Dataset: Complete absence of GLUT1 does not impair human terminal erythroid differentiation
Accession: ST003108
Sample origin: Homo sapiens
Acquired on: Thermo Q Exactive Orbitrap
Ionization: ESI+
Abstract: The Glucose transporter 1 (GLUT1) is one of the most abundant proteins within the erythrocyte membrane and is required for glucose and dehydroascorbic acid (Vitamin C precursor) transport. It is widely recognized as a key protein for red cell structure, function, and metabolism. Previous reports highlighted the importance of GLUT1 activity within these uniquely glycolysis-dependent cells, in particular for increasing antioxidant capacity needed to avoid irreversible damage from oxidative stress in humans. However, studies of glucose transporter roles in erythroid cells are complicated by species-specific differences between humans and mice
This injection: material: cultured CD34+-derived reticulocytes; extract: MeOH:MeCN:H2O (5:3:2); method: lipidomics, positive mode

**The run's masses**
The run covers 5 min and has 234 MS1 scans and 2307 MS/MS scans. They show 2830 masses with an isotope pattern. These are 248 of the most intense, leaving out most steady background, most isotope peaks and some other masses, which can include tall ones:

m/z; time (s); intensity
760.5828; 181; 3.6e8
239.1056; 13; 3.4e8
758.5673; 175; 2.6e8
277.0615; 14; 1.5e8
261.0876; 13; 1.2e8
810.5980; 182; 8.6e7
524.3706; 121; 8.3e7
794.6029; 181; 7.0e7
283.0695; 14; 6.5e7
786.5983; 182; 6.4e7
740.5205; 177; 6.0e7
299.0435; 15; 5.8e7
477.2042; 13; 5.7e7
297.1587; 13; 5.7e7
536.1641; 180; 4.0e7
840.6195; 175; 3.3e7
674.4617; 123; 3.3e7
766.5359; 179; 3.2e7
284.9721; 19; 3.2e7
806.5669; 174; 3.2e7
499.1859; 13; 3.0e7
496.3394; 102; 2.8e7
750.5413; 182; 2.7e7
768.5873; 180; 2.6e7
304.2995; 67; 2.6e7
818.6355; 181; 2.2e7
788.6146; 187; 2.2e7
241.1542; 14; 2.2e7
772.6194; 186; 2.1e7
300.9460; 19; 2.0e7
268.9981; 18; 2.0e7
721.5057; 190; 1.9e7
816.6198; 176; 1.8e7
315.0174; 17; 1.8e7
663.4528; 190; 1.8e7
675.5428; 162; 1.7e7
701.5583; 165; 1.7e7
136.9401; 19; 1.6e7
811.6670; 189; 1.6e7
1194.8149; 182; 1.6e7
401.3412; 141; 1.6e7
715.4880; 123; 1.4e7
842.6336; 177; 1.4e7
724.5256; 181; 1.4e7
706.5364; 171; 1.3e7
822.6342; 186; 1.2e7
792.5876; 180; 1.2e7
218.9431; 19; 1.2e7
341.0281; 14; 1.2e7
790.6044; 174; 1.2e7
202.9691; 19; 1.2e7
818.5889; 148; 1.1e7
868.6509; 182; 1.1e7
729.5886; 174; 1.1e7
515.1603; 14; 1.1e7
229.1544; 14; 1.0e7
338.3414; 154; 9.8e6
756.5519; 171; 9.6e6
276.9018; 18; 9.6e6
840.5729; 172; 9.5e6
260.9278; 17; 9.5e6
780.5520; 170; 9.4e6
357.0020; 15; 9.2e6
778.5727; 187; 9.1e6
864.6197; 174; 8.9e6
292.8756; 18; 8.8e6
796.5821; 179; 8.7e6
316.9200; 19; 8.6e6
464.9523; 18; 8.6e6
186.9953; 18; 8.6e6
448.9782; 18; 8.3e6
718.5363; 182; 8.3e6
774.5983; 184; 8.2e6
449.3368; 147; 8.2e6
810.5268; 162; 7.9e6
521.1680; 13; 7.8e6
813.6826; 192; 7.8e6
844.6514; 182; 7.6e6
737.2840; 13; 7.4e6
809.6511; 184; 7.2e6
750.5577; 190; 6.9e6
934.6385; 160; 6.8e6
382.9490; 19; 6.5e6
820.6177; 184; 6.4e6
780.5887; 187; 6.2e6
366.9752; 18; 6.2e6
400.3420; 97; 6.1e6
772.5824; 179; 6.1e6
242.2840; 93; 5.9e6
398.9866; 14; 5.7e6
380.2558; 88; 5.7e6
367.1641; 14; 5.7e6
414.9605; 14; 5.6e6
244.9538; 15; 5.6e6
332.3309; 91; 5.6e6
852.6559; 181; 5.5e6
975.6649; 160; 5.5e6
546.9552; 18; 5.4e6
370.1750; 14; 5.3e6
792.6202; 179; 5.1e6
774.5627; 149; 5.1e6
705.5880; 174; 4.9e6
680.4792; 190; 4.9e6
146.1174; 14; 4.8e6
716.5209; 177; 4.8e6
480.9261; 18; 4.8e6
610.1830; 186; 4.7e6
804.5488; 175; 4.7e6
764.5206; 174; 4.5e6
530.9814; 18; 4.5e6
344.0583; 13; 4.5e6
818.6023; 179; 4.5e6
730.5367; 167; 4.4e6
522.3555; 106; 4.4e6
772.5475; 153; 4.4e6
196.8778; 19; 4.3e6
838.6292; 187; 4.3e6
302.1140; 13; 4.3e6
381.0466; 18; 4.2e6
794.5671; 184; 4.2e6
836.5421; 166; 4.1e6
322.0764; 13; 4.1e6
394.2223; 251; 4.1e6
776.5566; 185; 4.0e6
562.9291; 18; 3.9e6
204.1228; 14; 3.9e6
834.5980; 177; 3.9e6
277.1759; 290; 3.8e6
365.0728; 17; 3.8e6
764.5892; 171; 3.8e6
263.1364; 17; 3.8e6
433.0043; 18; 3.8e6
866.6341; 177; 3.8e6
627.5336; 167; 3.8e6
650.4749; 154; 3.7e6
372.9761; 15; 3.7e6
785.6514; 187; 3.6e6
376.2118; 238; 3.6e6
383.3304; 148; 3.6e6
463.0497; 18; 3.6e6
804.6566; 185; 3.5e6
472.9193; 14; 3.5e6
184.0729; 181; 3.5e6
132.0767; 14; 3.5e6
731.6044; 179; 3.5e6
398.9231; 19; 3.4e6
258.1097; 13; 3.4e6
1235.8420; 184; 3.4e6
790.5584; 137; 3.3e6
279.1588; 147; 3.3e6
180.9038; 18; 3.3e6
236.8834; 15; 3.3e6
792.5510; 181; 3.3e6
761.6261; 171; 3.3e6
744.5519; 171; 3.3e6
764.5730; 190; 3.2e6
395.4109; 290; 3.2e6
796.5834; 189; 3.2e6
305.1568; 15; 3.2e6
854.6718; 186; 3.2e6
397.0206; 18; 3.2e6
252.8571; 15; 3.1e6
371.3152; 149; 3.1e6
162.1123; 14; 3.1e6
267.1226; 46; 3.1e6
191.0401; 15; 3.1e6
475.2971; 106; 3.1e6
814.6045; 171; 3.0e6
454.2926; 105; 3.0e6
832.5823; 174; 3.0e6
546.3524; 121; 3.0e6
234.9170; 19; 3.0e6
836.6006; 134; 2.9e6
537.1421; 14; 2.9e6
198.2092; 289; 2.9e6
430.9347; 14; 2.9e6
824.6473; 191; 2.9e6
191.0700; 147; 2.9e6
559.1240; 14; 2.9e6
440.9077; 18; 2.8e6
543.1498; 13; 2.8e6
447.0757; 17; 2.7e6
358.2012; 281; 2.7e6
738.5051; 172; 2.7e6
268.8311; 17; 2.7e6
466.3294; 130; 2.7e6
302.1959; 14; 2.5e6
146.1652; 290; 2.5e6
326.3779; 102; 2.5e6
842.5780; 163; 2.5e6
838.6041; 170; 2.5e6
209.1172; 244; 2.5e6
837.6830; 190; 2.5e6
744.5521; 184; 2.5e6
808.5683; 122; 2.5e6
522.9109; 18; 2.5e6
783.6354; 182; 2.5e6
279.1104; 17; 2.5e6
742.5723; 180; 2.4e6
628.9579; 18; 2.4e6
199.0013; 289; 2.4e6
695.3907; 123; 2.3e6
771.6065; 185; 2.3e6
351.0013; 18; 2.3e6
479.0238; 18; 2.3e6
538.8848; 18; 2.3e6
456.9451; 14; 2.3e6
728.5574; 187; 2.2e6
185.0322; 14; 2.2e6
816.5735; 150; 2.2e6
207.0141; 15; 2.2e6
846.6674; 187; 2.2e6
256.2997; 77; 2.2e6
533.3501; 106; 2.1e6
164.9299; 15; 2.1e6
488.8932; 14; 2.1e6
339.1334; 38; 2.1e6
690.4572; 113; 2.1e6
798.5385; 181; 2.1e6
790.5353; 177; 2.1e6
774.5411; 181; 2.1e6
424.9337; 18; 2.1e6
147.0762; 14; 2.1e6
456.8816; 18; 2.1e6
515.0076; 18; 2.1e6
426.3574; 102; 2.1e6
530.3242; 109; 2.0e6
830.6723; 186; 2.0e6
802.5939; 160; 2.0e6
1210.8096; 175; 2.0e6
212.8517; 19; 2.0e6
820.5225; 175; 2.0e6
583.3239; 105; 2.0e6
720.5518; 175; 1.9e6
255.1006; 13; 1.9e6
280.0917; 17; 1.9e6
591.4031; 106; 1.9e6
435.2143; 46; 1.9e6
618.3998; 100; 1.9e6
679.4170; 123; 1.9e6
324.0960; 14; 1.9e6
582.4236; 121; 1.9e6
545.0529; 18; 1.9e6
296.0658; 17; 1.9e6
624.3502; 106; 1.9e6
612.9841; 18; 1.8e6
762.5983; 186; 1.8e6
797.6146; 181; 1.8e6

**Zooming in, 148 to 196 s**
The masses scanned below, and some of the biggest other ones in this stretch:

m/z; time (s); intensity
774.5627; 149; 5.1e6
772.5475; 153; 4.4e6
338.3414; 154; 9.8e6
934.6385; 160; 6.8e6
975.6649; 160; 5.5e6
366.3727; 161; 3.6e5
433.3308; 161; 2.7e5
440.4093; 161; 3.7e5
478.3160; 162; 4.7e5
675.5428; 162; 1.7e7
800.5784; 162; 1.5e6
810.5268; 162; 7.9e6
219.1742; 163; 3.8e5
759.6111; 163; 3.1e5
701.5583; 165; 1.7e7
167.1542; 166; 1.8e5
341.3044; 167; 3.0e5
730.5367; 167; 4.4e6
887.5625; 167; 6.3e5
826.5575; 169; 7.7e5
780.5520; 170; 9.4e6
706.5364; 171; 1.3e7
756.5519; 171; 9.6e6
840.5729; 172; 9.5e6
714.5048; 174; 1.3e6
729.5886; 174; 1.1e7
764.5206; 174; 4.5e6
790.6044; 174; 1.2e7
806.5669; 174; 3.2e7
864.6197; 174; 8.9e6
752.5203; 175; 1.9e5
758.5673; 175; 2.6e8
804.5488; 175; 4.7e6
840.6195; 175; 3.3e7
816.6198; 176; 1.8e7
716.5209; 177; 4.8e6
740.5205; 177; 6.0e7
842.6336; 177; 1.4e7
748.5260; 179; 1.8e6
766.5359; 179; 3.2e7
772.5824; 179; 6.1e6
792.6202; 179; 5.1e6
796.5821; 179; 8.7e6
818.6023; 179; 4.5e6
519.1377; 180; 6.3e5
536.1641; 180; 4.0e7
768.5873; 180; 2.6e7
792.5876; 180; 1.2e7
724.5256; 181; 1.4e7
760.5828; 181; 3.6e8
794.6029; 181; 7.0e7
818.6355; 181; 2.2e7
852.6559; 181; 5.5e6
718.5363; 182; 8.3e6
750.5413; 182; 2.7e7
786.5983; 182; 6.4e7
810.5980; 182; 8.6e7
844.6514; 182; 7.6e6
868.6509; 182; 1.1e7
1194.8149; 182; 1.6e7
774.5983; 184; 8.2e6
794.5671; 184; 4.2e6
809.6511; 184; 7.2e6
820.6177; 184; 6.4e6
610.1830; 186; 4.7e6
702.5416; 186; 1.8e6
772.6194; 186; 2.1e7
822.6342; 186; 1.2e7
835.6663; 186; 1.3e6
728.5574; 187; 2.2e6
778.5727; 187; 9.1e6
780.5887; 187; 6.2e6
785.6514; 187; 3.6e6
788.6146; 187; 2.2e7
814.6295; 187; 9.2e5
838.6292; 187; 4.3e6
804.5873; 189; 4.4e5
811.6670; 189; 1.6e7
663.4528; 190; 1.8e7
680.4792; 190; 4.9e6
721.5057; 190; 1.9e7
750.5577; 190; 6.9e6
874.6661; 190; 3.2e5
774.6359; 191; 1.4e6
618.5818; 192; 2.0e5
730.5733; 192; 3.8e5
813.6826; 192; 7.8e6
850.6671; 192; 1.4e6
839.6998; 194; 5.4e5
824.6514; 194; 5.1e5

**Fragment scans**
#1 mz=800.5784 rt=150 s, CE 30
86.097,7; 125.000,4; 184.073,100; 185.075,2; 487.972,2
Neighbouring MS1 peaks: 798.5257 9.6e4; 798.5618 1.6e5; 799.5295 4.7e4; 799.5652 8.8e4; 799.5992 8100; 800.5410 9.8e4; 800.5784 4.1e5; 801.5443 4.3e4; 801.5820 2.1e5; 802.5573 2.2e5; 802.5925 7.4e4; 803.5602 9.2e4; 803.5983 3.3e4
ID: Tentative composition C44H83NO9P+. Confidence 0.88.
Annotated peaks:
  184.073: C5H15NO4P+
  86.097: C5H12N+

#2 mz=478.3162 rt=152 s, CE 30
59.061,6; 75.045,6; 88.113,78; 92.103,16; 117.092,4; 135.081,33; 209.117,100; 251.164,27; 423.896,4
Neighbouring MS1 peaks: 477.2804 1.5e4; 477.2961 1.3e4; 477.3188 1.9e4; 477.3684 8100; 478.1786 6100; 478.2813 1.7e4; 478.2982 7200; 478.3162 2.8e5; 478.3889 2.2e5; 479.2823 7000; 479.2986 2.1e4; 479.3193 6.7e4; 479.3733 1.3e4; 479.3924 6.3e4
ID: Tentative composition C27H44NO6+. Confidence 0.81.
Annotated peaks:
  251.164: C15H23O3+
  209.117: C12H17O3+
  135.081: C9H11O+
  117.092: C6H13O2+
  75.045: C3H7O2+

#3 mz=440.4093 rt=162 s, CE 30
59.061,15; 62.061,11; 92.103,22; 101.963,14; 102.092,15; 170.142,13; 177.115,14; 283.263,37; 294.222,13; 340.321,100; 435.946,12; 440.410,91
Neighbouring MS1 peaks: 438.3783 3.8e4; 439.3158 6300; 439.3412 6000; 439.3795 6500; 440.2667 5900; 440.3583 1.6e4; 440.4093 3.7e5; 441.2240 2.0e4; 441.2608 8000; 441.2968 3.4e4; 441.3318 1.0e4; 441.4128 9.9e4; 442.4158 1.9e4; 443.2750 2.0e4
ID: Tentative composition C27H54NO3+. A better scan would help confirm this.

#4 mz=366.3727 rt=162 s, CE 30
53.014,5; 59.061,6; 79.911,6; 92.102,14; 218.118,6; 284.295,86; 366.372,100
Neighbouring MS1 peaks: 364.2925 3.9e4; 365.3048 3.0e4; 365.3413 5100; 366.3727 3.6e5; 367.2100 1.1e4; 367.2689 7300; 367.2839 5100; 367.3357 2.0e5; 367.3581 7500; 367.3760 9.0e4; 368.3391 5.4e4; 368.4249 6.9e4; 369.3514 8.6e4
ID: Tentative composition C24H48NO+. Confidence 0.71.
Ranked candidates for C24H47NO [M+H]+:
  N-cyclohexyloctadecanamide, CCCCCCCCCCCCCCCCCC(=O)NC1CCCCC1 (15%)
  something else (85%)
Annotated peaks:
  366.372: C24H48NO+ (precursor)
  284.295: C18H38NO+ (C6H10 lost)

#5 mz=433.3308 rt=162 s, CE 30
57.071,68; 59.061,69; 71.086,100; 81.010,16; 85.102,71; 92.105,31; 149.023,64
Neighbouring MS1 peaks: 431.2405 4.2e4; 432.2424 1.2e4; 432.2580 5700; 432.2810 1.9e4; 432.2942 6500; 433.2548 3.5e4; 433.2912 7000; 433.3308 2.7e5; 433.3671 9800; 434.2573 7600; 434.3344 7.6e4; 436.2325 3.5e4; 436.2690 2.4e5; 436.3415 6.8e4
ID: Ion C27H45O4+, likely [M+H]+ of C27H44O4; structure open. Confidence 0.89.
Ranked candidates for C27H44O4 [M+H]+:
  CC(C)CCCCCCCOC(=O)c1ccccc1C(=O)OCCCCCCC(C)C (14%)
  2-O-decyl 1-O-nonyl benzene-1,2-dicarboxylate, CCCCCCCCCCOC(=O)c1ccccc1C(=O)OCCCCCCCCC (9%)
  something else (77%)
Annotated peaks:
  149.023: C8H5O3+
  85.102: C6H13+
  71.086: C5H11+
  57.071: C4H9+

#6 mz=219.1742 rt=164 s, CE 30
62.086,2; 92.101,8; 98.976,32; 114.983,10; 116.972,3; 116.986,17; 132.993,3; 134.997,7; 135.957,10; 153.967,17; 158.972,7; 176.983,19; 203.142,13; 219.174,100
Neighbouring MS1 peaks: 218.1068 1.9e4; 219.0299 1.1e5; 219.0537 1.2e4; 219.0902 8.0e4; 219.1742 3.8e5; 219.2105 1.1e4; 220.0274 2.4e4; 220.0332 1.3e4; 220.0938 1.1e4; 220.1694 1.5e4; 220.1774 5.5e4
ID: Tentative composition C15H23O+. May be an in-source fragment.

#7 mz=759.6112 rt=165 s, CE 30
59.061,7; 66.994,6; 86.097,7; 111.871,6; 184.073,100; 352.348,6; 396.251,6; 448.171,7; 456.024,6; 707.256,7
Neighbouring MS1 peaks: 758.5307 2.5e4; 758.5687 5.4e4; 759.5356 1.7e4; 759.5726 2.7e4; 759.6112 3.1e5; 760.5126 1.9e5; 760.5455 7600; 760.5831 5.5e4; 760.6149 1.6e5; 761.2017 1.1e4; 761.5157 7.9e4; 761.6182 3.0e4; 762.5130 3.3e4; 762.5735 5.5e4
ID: Unassigned.

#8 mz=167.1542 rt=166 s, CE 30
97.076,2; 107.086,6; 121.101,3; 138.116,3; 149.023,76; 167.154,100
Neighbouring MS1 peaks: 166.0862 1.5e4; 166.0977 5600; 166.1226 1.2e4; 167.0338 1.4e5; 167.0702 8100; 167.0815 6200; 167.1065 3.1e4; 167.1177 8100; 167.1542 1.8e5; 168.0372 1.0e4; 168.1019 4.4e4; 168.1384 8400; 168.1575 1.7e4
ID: Tentative composition C10H19N2+. The call may need more than this one scan. The spectrum may be mixed.

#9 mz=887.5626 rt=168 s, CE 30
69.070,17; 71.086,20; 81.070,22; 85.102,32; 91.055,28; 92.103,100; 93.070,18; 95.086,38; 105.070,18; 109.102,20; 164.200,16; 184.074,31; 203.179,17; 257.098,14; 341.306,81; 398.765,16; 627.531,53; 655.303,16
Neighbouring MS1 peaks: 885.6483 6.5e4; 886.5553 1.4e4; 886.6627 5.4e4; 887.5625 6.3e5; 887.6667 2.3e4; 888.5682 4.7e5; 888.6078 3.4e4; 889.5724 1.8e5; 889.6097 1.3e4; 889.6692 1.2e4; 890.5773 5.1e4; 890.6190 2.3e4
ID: Unassigned.

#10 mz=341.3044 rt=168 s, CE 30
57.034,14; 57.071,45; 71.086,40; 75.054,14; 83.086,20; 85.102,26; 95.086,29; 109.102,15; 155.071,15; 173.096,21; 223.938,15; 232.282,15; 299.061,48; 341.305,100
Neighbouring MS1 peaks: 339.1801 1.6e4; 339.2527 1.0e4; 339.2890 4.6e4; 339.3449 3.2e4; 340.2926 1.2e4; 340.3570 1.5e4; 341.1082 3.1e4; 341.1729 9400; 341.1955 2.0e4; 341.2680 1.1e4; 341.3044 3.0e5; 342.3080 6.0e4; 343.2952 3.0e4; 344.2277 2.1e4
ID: Ion formula C21H41O3+; adduct and structure open. Confidence 0.99.
Annotated peaks:
  341.305: C21H41O3+ (precursor)
  109.102: C8H13+
  95.086: C7H11+
  85.102: C6H13+
  83.086: C6H11+
  71.086: C5H11+
  57.071: C4H9+
  57.034: C3H5O+

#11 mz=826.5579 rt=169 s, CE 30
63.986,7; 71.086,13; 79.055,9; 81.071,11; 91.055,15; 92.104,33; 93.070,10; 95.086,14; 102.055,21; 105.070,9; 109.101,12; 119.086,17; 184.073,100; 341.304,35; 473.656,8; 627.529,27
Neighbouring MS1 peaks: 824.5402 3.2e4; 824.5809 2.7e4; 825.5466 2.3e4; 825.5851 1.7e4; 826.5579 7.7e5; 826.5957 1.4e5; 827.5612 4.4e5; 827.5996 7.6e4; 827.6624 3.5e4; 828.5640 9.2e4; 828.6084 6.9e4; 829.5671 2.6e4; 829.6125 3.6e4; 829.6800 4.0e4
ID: Tentative composition C45H81NO10P+. The call may need more than this one scan. Confidence 0.71.
Ranked candidates for C45H80NO10P [M+H]+:
  CCCCCC=CCC=CCC=CCC=CCCCC(=O)OC(COC(=O)CCCCCCCCCCCCCCCCC)COP(=O)(O)OCCNCC(=O)O (15%)
  something else (85%)
Annotated peaks:
  184.073: C5H15NO4P+
  119.086: C9H11+
  109.101: C8H13+
  105.070: C8H9+
  102.055: C4H8NO2+
  95.086: C7H11+
  93.070: C7H9+
  91.055: C7H7+
  81.071: C6H9+
  79.055: C6H7+
  71.086: C5H11+

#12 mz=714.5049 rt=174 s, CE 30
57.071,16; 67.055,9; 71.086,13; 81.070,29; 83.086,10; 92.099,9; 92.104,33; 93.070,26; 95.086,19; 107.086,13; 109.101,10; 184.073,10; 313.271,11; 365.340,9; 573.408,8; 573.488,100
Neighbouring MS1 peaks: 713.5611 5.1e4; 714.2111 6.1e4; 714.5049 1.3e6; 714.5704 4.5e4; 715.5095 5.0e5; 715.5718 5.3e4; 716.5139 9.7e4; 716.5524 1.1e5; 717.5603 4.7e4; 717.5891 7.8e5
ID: Ion formula C39H73NO8P+; adduct and structure open. Confidence 0.98. Likely class: Glycerophospholipids. A better scan would help confirm this.
Annotated peaks:
  573.488: C37H65O4+
  109.101: C8H13+
  107.086: C8H11+
  95.086: C7H11+
  93.070: C7H9+
  83.086: C6H11+
  81.070: C6H9+
  71.086: C5H11+
  67.055: C5H7+
  57.071: C4H9+

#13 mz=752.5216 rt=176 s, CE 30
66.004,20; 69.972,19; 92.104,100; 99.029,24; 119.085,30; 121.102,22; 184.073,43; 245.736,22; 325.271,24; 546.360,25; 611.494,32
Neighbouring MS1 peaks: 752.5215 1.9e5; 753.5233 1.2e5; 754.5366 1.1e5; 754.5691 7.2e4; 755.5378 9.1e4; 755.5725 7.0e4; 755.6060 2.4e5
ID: Tentative composition C42H75NO8P+.

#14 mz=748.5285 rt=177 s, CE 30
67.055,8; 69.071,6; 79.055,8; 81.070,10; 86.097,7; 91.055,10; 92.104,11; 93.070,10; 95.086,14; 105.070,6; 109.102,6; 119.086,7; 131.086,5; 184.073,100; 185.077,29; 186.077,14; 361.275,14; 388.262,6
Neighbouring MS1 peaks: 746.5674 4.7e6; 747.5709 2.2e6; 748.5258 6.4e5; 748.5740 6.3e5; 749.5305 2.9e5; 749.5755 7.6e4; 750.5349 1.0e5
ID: Tentative composition C43H75NO7P+. Confidence 0.68.
Annotated peaks:
  388.262: C20H39NO4P+
  361.275: C23H37O3+
  184.073: C5H15NO4P+
  131.086: C10H11+
  119.086: C9H11+
  109.102: C8H13+
  105.070: C8H9+
  95.086: C7H11+
  93.070: C7H9+
  91.055: C7H7+
  86.097: C5H12N+
  81.070: C6H9+
  79.055: C6H7+
  69.071: C5H9+
  67.055: C5H7+

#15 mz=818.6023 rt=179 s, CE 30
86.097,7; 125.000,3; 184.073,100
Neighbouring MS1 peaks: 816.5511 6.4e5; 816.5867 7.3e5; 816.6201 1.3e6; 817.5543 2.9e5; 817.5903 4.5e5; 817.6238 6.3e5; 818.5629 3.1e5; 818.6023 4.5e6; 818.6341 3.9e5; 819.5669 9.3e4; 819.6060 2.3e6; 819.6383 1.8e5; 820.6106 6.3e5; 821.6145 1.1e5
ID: Ion C48H85NO7P+, likely [M+H]+ of C48H84NO7P; structure open. Confidence 0.90.
Annotated peaks:
  184.073: C5H15NO4P+
  86.097: C5H12N+

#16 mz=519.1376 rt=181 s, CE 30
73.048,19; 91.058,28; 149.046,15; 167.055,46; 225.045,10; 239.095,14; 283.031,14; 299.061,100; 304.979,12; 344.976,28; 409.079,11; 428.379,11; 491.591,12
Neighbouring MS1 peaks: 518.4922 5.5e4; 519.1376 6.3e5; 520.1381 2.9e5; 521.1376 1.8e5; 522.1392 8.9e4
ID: Likely siloxane background ion. Confidence 0.95.

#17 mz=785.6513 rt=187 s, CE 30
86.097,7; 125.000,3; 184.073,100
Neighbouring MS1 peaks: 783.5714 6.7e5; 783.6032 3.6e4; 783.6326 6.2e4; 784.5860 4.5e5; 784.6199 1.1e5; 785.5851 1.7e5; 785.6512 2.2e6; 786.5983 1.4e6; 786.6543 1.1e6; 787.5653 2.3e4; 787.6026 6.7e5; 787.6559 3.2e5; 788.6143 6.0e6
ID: Level 3: SM 40:2;O2 | C45H89N2O6P | [M+H]+.
Annotated peaks:
  184.073: C5H15NO4P+
  86.097: C5H12N+

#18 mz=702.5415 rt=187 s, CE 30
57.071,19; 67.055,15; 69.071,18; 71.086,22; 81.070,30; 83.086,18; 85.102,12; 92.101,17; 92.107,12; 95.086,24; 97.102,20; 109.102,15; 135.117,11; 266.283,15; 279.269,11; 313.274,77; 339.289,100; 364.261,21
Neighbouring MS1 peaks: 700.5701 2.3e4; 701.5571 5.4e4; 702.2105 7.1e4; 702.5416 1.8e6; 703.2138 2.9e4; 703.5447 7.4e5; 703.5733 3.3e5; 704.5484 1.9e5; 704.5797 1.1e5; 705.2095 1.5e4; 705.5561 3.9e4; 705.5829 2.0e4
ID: Ion formula C39H77NO7P+; adduct and structure open. Confidence 1.00.
Annotated peaks:
  364.261: C18H39NO4P+
  313.274: C19H37O3+
  279.269: C19H35O+
  135.117: C10H15+
  109.102: C8H13+
  97.102: C7H13+
  95.086: C7H11+
  85.102: C6H13+
  83.086: C6H11+
  81.070: C6H9+
  71.086: C5H11+
  69.071: C5H9+
  67.055: C5H7+
  57.071: C4H9+

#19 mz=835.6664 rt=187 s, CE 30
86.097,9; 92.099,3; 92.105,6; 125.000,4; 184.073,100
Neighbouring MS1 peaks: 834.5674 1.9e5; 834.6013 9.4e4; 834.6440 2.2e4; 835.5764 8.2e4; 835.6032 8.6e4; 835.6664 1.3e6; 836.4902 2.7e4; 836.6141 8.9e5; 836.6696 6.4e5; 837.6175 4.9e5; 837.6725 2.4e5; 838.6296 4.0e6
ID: Ion C49H92N2O6P+, likely [M+H]+ of C49H91N2O6P; structure open. A better scan would help confirm this. Confidence 0.79.
Annotated peaks:
  184.073: C5H15NO4P+
  86.097: C5H12N+

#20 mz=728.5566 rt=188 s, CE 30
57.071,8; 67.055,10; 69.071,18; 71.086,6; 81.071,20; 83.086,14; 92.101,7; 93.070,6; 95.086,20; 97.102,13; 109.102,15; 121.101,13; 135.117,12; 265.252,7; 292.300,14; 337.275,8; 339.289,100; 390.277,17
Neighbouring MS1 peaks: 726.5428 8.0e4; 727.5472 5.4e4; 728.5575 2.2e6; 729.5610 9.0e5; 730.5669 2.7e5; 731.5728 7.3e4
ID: Ion formula C41H79NO7P+; adduct and structure open. Confidence 1.00.
Annotated peaks:
  390.277: C20H41NO4P+
  337.275: C21H37O3+
  292.300: C20H38N+
  135.117: C10H15+
  121.101: C9H13+
  109.102: C8H13+
  97.102: C7H13+
  95.086: C7H11+
  93.070: C7H9+
  83.086: C6H11+
  81.071: C6H9+
  71.086: C5H11+
  69.071: C5H9+
  67.055: C5H7+
  57.071: C4H9+

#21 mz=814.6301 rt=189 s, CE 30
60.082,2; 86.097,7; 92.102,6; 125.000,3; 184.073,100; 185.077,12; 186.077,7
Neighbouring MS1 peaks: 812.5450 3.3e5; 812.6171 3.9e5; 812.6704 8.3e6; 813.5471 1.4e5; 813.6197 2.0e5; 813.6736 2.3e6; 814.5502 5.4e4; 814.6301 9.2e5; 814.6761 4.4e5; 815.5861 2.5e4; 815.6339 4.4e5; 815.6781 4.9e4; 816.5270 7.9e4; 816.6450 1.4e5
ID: Lipid: PC 38:2 (C46H88NO8P, [M+H]+).
Annotated peaks:
  184.073: C5H15NO4P+
  86.097: C5H12N+

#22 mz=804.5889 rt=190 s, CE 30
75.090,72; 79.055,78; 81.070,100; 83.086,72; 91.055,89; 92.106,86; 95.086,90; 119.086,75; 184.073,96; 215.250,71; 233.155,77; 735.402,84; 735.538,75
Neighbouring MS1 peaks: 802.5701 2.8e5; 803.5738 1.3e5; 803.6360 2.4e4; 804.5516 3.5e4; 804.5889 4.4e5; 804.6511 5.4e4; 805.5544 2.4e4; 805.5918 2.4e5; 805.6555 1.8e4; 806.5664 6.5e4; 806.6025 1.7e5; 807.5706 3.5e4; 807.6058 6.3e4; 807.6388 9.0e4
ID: Tentative composition C47H83NO7P+. Confidence 0.61.
Annotated peaks:
  735.538: C46H74NO4P+•
  233.155: C15H21O2+
  119.086: C9H11+
  95.086: C7H11+
  91.055: C7H7+
  83.086: C6H11+
  81.070: C6H9+
  79.055: C6H7+

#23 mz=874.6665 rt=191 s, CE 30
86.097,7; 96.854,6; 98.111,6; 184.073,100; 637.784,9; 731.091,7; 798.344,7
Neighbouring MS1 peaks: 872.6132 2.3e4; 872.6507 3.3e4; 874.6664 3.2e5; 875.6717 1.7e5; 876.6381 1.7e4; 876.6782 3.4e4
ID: Lipid: PC O-44:7 (C52H92NO7P, [M+H]+).
Annotated peaks:
  184.073: C5H15NO4P+
  86.097: C5H12N+

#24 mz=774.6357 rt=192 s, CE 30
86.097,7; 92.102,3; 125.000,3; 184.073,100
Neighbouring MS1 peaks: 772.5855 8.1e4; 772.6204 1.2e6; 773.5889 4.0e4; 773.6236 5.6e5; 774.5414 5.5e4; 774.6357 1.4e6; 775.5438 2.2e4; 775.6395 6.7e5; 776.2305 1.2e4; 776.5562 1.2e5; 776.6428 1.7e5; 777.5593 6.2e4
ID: Lipid: PC O-36:1 (C44H88NO7P, [M+H]+).
Annotated peaks:
  184.073: C5H15NO4P+
  86.097: C5H12N+

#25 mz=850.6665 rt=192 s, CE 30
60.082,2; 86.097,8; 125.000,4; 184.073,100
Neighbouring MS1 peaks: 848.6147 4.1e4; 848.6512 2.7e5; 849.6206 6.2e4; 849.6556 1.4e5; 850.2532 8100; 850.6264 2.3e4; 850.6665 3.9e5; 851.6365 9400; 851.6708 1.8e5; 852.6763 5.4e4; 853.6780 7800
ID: Lipid: PC O-42:5 (C50H92NO7P, [M+H]+).
Annotated peaks:
  184.073: C5H15NO4P+
  86.097: C5H12N+

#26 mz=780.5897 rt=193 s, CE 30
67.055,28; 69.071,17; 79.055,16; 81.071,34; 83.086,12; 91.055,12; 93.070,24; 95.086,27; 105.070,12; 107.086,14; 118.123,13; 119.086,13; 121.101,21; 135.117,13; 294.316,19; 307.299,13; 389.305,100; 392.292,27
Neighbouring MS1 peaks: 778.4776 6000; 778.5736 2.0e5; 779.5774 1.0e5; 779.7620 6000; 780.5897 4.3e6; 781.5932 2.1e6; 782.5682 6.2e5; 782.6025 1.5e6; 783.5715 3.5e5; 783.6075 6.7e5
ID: Ion formula C45H83NO7P+; adduct and structure open. Confidence 0.96. Likely class: Glycerophospholipids.
Annotated peaks:
  392.292: C24H40O4+•
  294.316: C20H40N+
  135.117: C10H15+
  121.101: C9H13+
  119.086: C9H11+
  118.123: C6H16NO+
  107.086: C8H11+
  105.070: C8H9+
  95.086: C7H11+
  93.070: C7H9+
  91.055: C7H7+
  83.086: C6H11+
  81.071: C6H9+
  79.055: C6H7+
  69.071: C5H9+
  67.055: C5H7+

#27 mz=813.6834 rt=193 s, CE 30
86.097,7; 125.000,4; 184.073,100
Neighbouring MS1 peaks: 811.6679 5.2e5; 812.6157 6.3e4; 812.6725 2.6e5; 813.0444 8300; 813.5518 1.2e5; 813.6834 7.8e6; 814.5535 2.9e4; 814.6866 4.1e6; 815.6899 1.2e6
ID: [M+H]+ of SM 42:2;O2, C47H93N2O6P. Confidence 0.99.
Annotated peaks:
  184.073: C5H15NO4P+
  86.097: C5H12N+

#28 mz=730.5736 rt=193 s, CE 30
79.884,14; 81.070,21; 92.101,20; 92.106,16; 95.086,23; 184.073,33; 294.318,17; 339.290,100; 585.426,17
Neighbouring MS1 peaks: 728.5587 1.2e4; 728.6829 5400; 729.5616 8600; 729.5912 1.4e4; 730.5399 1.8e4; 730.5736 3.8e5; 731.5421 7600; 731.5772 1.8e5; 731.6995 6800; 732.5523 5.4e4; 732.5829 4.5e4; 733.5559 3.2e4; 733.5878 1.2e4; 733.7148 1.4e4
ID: Ion formula C41H81NO7P+; adduct and structure open. Confidence 1.00.
Annotated peaks:
  339.290: C21H39O3+
  184.073: C5H15NO4P+
  95.086: C7H11+
  81.070: C6H9+

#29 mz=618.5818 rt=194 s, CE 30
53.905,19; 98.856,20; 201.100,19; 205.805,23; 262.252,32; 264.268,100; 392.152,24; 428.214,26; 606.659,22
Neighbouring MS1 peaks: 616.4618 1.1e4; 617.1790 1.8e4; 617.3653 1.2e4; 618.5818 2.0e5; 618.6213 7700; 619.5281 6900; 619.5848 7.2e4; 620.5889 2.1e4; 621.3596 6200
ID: Tentative composition C40H76NO3+. Some main peaks are unassigned, so the spectrum may be mixed.

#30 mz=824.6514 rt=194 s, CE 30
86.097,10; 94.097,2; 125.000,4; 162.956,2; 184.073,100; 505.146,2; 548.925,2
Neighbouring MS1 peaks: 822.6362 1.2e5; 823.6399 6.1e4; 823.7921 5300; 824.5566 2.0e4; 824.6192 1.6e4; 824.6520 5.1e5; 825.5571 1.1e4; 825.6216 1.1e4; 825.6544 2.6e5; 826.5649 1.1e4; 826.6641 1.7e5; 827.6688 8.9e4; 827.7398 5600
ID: Level 3: PC O-40:4 | C48H90NO7P | [M+H]+. Only the total of carbons and double bonds is known.
Annotated peaks:
  184.073: C5H15NO4P+
  86.097: C5H12N+

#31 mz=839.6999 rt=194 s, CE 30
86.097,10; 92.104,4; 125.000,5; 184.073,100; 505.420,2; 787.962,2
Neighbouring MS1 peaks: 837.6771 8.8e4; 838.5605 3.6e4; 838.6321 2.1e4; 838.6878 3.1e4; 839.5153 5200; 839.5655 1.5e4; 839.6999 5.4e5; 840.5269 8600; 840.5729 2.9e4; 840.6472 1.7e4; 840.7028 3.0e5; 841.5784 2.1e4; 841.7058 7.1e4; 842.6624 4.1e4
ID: Level 3: SM 44:3;O2 | C49H95N2O6P | [M+H]+.
Annotated peaks:
  184.073: C5H15NO4P+
  125.000: C2H6O4P+
  86.097: C5H12N+

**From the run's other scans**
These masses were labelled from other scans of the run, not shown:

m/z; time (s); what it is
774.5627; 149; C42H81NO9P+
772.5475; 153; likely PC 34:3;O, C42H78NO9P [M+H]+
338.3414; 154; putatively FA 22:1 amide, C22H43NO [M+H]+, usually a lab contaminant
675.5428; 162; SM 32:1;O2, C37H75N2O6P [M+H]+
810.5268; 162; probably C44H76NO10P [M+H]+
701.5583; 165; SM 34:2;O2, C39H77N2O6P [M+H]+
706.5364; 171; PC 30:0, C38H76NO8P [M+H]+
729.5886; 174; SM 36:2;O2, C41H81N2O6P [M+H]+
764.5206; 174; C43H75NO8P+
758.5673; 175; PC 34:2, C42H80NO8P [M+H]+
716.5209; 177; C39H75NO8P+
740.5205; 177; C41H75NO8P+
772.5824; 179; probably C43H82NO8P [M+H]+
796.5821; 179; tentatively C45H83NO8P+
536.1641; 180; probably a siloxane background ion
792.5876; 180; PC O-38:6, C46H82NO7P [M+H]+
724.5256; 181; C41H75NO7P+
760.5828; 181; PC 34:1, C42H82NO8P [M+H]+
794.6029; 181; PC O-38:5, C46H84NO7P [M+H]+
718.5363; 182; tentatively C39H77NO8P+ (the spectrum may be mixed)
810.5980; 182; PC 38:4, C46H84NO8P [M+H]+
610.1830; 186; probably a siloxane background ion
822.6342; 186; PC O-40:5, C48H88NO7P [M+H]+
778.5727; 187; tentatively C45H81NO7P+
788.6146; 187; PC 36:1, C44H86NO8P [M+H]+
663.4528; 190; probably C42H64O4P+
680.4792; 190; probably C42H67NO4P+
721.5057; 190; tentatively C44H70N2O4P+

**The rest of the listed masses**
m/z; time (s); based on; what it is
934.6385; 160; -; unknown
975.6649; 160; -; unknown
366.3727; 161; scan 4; tentatively C24H48NO+
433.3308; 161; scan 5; probably C27H44O4 [M+H]+
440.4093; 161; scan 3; tentatively C27H54NO3+
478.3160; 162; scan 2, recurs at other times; tentatively C27H44NO6+ (perhaps background, or a peak's tail)
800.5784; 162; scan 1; tentatively C44H83NO9P+
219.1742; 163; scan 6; tentatively C15H23O+
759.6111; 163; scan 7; unknown
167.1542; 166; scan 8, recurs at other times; tentatively C10H19N2+ (the spectrum may be mixed) (perhaps background, or a peak's tail)
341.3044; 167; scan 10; C21H41O3+
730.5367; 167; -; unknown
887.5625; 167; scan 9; unknown
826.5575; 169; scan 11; tentatively C45H81NO10P+
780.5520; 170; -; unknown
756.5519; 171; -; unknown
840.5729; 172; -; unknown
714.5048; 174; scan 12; probably C39H73NO8P+
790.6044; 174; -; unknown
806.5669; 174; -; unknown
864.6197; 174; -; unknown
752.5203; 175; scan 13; tentatively C42H75NO8P+
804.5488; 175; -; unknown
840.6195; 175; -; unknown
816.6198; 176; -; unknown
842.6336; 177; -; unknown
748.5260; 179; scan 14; tentatively C43H75NO7P+
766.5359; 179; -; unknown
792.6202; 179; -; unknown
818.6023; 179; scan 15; probably C48H84NO7P [M+H]+
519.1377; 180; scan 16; probably a siloxane background ion
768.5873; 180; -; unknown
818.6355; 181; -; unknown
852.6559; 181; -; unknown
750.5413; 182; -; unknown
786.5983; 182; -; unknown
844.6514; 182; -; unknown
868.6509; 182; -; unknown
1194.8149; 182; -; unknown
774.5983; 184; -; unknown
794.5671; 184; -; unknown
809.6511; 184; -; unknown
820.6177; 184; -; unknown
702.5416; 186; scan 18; C39H77NO7P+
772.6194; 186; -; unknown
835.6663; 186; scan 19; probably C49H91N2O6P [M+H]+
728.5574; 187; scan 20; C41H79NO7P+
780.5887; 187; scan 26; C45H83NO7P+
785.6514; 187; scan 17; SM 40:2;O2, C45H89N2O6P [M+H]+
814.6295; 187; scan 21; PC 38:2, C46H88NO8P [M+H]+
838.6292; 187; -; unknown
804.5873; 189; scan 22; tentatively C47H83NO7P+
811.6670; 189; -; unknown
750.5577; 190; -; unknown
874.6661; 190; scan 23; PC O-44:7, C52H92NO7P [M+H]+
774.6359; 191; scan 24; PC O-36:1, C44H88NO7P [M+H]+
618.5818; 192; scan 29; tentatively C40H76NO3+ (the spectrum may be mixed)
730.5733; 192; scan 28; C41H81NO7P+
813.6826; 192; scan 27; SM 42:2;O2, C47H93N2O6P [M+H]+
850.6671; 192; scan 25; PC O-42:5, C50H92NO7P [M+H]+
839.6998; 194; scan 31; SM 44:3;O2, C49H95N2O6P [M+H]+
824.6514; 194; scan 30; PC O-40:4, C48H90NO7P [M+H]+